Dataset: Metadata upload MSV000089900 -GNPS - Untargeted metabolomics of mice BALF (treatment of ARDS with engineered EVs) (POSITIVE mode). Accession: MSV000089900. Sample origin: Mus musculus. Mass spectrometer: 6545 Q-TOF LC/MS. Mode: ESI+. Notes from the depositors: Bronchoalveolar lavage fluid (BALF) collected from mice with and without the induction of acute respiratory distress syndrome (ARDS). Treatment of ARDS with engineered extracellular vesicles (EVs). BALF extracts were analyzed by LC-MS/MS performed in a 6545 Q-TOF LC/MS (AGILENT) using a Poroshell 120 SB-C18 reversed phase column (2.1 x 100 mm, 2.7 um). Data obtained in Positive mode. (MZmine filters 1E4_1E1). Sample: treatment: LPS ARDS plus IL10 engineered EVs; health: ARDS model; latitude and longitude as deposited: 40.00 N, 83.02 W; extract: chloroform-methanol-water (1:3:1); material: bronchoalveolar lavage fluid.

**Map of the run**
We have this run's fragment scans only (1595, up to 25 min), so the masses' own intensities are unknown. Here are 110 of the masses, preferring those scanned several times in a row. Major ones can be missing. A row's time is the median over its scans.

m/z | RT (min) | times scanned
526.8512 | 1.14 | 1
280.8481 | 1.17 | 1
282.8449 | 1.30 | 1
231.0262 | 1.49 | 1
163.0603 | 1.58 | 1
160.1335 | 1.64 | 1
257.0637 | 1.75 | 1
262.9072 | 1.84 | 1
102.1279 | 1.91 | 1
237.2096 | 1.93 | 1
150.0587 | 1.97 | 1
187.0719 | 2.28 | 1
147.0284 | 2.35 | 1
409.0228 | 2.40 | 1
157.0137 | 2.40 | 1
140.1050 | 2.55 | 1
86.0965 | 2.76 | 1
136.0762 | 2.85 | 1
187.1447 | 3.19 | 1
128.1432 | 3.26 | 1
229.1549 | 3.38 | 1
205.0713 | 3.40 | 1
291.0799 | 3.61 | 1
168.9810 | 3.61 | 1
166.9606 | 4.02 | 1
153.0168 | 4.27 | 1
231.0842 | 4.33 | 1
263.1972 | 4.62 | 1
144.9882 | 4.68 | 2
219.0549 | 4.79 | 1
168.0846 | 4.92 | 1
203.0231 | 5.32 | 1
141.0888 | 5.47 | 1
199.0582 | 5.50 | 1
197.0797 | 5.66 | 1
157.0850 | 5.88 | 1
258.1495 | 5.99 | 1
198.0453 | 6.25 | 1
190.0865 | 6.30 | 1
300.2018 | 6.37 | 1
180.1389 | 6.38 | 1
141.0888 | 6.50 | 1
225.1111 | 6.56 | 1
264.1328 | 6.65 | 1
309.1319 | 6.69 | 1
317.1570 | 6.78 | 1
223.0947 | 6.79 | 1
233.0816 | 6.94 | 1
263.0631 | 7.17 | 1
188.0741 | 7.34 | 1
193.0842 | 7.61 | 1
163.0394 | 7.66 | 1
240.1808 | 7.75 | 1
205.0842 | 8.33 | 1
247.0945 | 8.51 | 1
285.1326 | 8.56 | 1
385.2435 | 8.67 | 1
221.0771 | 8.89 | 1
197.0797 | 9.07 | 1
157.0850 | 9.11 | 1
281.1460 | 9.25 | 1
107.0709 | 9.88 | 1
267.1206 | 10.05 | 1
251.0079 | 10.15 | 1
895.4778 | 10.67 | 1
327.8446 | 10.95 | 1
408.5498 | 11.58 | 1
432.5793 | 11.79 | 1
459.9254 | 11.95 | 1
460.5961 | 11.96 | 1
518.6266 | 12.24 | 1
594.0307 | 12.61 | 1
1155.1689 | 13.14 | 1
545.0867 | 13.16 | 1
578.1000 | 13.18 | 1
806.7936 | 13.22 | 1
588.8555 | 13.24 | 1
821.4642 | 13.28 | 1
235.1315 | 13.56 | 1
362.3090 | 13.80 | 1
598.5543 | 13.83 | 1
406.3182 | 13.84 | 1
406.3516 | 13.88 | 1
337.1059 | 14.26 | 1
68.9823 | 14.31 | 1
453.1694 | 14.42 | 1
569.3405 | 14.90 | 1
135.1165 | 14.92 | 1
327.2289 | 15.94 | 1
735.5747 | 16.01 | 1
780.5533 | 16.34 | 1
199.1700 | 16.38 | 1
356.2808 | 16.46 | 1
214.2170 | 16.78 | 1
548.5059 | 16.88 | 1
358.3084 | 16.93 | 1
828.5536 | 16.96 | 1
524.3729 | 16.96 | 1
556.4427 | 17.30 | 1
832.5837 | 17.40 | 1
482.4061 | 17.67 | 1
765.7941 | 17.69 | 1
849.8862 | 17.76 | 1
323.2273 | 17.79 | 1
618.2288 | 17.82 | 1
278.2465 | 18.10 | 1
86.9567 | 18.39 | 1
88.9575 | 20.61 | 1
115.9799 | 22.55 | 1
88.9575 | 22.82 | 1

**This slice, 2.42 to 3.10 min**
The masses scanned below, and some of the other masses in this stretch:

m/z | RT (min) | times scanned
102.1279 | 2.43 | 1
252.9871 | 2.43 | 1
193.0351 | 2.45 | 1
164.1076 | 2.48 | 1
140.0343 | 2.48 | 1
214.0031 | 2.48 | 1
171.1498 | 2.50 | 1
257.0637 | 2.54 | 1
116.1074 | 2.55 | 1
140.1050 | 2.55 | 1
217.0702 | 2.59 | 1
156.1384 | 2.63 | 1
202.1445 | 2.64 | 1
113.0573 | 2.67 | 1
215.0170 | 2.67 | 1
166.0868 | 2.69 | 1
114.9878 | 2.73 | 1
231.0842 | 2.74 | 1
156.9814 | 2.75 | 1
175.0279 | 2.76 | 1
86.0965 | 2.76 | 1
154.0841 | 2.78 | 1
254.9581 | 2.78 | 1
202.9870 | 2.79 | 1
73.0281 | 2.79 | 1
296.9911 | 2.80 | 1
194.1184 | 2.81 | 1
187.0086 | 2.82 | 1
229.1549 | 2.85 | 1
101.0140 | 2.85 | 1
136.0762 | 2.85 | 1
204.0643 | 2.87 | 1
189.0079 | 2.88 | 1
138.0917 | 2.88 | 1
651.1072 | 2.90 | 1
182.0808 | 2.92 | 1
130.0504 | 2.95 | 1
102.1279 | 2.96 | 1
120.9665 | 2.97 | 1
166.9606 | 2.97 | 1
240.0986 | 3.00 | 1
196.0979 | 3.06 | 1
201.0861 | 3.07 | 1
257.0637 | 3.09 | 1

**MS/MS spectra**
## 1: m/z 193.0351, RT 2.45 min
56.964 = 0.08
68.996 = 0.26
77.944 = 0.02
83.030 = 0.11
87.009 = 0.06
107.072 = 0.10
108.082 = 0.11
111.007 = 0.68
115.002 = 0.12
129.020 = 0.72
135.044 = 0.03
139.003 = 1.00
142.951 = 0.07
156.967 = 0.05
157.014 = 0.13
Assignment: [M+H]+, C6H8O7, O=C(O)CC(O)(CC(=O)O)C(=O)O, Citric acid [level 2] Stereochemistry is not determined.
Peak formulas, by exact mass:
68.996: C3HO2+
87.009: C3H3O3+
111.007: C5H3O3+
115.002: C4H3O4+
157.014: C6H5O5+

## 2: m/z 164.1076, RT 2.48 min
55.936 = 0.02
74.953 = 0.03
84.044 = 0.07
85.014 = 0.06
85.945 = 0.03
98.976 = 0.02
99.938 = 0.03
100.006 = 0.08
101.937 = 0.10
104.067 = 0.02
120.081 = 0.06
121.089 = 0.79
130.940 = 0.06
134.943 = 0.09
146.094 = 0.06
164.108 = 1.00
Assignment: Likely formula C10H13NO ([M+H]+, ion C10H14NO+). Confidence 0.96.
Peak formulas, by exact mass:
84.044: C4H6NO+
120.081: C8H10N+
121.089: C8H11N+•
164.108: C10H14NO+ precursor
Ranked candidates for C10H13NO [M+H]+:
0.06 CC(=O)c1cc(C(C)C)ccn1
0.06 2,6-diethylpyridine-4-carbaldehyde, CCc1cc(C=O)cc(CC)n1
0.88 something else

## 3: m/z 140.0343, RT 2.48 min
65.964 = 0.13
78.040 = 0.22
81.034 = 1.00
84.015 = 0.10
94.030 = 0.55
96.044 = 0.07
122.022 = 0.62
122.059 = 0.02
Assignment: Likely formula C6H5NO3 ([M+H]+, ion C6H6NO3+). Confidence 0.98.
Peak formulas, by exact mass:
81.034: C5H5O+
94.030: C5H4NO+
96.044: C5H6NO+
Ranked candidates for C6H5NO3 [M+H]+:
0.28 2-oxo-1H-pyridine-3-carboxylic acid, O=C(O)c1ccc[nH]c1=O
0.03 2-nitrophenol, O=[N+]([O-])c1ccccc1O
0.69 something else

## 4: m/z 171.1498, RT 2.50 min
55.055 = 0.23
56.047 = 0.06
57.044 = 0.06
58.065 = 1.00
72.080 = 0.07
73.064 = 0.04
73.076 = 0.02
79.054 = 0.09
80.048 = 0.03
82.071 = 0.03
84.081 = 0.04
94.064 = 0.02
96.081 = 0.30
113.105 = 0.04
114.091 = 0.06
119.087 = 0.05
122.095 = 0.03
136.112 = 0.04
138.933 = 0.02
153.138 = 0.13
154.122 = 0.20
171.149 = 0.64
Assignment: Likely formula C9H18N2O ([M+H]+, ion C9H19N2O+). Confidence 0.96.
Peak formulas, by exact mass:
55.055: C4H7+
57.044: C2H5N2+
58.065: C3H8N+
72.080: C4H10N+
79.054: C6H7+
96.081: C6H10N+
114.091: C6H12NO+
153.138: C9H17N2+
154.122: C9H16NO+
171.149: C9H19N2O+ precursor
Ranked candidates for C9H18N2O [M+H]+:
0.38 CC1(C)CC(=NO)CC(C)(C)N1
0.62 something else

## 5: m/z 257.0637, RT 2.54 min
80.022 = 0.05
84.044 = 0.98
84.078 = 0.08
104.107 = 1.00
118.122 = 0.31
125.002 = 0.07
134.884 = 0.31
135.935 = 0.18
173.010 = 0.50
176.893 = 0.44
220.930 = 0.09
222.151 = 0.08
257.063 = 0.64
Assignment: No formula scored well. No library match.

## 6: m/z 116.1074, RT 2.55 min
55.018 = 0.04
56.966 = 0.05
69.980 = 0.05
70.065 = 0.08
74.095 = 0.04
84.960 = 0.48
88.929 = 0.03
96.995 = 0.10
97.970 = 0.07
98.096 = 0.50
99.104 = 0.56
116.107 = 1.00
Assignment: Composition C6H14NO+; not identified further. Confidence 1.00.
Peak formulas, by exact mass:
55.018: C3H3O+
70.065: C4H8N+
98.096: C6H12N+
116.107: C6H14NO+ precursor

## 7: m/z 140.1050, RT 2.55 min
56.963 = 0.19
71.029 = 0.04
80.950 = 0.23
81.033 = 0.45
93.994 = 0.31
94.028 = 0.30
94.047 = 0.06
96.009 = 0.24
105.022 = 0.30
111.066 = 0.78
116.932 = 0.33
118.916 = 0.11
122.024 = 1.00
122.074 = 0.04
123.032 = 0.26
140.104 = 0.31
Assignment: Composition C6H15NNaO+; not identified further. This ion alone may not settle the call. Much of the strong signal is not assigned to this ion.

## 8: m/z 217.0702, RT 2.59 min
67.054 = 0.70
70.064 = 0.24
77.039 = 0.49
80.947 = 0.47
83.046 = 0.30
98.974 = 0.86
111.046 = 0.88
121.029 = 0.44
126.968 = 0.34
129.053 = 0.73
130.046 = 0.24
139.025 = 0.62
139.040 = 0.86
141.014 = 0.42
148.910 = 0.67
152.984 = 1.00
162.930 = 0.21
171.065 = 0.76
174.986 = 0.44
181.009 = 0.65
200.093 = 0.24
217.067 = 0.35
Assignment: Neutral losses: CH2O2 to 171.065. No formula scored well. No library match.

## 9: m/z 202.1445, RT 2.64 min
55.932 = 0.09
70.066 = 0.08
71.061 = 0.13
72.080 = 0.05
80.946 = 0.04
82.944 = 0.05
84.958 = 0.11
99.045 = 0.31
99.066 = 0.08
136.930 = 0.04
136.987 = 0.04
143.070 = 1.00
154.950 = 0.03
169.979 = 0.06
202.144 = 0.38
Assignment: Composition C10H20NO3+; not identified further. Confidence 0.94.
Peak formulas, by exact mass:
70.066: C4H8N+
72.080: C4H10N+
99.045: C5H7O2+
143.070: C7H11O3+
202.144: C10H20NO3+ precursor

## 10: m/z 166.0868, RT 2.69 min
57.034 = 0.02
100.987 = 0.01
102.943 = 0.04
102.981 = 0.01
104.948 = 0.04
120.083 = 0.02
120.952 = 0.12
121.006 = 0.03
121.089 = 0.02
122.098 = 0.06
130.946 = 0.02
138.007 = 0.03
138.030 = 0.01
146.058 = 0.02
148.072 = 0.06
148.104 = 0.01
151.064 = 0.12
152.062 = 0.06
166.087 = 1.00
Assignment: Likely formula C9H11NO2 ([M+H]+, ion C9H12NO2+).

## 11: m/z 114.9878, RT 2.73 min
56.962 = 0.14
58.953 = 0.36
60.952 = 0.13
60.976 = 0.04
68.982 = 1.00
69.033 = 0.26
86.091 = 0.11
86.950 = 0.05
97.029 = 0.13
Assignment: Reads as inorganic or metal-containing ion. Confidence 0.80.

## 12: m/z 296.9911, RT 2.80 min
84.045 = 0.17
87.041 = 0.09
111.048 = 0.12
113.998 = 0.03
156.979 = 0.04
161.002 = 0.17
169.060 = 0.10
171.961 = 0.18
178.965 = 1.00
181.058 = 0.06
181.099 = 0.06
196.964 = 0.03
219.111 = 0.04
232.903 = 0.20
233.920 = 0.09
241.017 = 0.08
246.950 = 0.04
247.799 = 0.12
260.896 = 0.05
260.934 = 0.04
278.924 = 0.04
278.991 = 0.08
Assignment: Tentative formulas, best first: C10H8F2KN2O2S+, score 0.49. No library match.

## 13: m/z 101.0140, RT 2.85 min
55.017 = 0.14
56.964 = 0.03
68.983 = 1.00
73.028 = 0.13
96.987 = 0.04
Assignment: No formula scored well. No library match.

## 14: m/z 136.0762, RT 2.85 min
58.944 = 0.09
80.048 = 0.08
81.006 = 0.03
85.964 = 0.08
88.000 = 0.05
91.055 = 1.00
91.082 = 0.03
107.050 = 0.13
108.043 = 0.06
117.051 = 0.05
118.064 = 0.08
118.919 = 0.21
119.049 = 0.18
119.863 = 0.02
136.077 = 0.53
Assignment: Composition C8H10NO+; not identified further. This scan alone may not settle the call. Confidence 0.98.
Peak formulas, by exact mass:
91.055: C7H7+
107.050: C7H7O+
119.049: C8H7O+
136.077: C8H10NO+ precursor

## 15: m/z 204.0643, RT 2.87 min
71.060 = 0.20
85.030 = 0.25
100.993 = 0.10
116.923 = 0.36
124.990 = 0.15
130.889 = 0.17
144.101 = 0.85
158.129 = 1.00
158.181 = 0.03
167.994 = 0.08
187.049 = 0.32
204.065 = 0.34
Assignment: Tentative composition C9H11NNaO3+. This ion alone may not settle the call. Much of the strong signal is not assigned to this ion.

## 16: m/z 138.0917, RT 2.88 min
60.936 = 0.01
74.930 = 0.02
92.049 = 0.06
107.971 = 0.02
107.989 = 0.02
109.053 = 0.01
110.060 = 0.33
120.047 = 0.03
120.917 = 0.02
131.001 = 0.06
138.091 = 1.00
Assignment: Neutral losses: C2H4 to 110.060, C2H6O to 92.049. Tentative formulas, best first: C8H12NO+, score 0.63. If right, neutral C8H11NO, [M+H]+. Assuming C8H12NO+: peaks explained: 110.060 C6H8NO+, 92.049 C6H6N+. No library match.

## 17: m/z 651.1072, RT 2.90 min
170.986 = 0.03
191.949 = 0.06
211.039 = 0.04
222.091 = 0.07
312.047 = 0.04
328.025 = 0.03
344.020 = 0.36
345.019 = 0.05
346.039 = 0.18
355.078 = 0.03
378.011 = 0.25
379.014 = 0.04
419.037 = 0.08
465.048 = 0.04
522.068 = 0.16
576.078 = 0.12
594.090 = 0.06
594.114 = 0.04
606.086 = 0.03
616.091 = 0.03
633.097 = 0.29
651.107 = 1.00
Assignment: Level 4: C22H26ClF3N2O15 | [M+H]+.
Peak formulas, by exact mass:
222.091: C15H12NO+
606.086: C21H24ClF3NO14+
616.091: C22H25ClF2NO15+
633.097: C22H25ClF3N2O14+
651.107: C22H27ClF3N2O15+ precursor

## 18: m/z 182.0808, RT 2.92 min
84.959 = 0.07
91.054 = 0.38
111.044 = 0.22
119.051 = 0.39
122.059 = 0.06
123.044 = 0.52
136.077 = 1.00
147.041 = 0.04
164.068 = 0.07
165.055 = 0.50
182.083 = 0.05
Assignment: Tyrosine, C9H11NO3, [M+H]+, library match (level 2). SMILES Oc1ccc(CC(N)C(=O)O)cc1 Stereochemistry is not determined. (Carboxylic acids and derivatives).
Peak formulas, by exact mass:
91.054: C7H7+
123.044: C7H7O2+
136.077: C8H10NO+
165.055: C9H9O3+
182.083: C9H12NO3+ precursor

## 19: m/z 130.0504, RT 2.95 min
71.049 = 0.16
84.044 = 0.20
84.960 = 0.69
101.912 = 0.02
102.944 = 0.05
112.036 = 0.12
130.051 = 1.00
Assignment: Likely formula C5H7NO3 ([M+H]+, ion C5H8NO3+).

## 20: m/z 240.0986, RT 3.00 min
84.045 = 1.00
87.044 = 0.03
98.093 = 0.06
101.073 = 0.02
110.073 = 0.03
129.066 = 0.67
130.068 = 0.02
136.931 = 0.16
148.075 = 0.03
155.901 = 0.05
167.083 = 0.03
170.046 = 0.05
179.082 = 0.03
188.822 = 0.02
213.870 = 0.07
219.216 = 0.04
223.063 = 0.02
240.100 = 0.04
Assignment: Composition C10H14N3O4+; not identified further. Confidence 0.99.
Peak formulas, by exact mass:
84.045: C4H6NO+
129.066: C5H9N2O2+
170.046: C7H8NO4+
240.100: C10H14N3O4+ precursor

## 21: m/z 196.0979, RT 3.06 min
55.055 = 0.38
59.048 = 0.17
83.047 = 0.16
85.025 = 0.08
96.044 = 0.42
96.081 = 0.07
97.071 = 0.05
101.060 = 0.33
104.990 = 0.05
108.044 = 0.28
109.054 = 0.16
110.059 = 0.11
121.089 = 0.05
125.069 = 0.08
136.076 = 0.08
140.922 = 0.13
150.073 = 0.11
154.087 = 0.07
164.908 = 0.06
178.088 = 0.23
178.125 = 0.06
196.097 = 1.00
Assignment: Likely formula C10H13NO3 ([M+H]+, ion C10H14NO3+). Confidence 0.81.
Peak formulas, by exact mass:
55.055: C4H7+
59.048: C3H7O+
96.044: C5H6NO+
96.081: C6H10N+
101.060: C5H9O2+
108.044: C6H6NO+
110.059: C6H8NO+
121.089: C8H11N+•
136.076: C8H10NO+
154.087: C8H12NO2+
178.088: C10H12NO2+
196.097: C10H14NO3+ precursor

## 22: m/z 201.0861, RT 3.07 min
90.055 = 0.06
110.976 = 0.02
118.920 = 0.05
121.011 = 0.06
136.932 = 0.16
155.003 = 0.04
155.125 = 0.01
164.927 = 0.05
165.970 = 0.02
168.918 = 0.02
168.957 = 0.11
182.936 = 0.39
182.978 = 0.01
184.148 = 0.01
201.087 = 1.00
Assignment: Tentative composition C8H13N2O4+. This scan alone may not settle the call.

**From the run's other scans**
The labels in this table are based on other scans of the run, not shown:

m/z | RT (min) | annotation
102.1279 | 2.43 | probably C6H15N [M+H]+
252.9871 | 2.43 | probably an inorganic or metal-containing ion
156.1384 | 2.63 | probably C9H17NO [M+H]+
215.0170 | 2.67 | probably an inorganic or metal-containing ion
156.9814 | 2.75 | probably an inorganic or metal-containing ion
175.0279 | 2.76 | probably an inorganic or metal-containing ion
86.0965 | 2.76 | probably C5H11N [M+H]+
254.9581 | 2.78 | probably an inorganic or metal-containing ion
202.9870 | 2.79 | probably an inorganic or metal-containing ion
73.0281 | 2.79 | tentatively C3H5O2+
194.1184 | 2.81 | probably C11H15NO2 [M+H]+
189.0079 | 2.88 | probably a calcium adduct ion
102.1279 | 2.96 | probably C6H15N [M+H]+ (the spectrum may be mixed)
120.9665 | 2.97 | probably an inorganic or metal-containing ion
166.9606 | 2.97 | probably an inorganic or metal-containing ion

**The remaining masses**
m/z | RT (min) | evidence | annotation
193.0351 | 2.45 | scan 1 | putatively Citric acid, C6H8O7 [M+H]+
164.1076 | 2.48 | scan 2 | probably C10H13NO [M+H]+
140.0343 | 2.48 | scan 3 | probably C6H5NO3 [M+H]+
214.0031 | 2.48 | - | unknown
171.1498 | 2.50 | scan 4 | probably C9H18N2O [M+H]+
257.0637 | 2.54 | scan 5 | unknown
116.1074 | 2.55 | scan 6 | C6H14NO+
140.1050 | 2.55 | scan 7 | probably C6H15NNaO+ (the spectrum may be mixed)
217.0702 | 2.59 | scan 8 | unknown
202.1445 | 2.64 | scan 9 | C10H20NO3+
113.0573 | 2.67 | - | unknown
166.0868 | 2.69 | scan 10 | probably C9H11NO2 [M+H]+
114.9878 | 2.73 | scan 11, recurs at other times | probably an inorganic or metal-containing ion (perhaps background, or a peak's tail)
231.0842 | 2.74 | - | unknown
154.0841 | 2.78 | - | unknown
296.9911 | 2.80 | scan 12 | unknown
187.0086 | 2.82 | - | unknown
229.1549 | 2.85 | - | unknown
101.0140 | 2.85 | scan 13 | unknown
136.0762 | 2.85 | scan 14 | probably C8H10NO+
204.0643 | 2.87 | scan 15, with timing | probably [M+Na]+ of the molecule that gives 182.0808 (putatively Tyrosine)
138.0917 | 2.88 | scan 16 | unknown
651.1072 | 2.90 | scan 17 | probably C22H26ClF3N2O15 [M+H]+
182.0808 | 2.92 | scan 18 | putatively Tyrosine, C9H11NO3 [M+H]+
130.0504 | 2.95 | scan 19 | probably C5H7NO3 [M+H]+
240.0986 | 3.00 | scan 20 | C10H14N3O4+
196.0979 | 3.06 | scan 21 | probably C10H13NO3 [M+H]+
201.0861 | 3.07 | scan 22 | tentatively C8H13N2O4+
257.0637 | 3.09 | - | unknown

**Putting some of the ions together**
- At 2.92 min, 2 masses probably come from one molecule, putatively Tyrosine (C9H11NO3): 182.0808 [M+H]+ and 204.0643 [M+Na]+.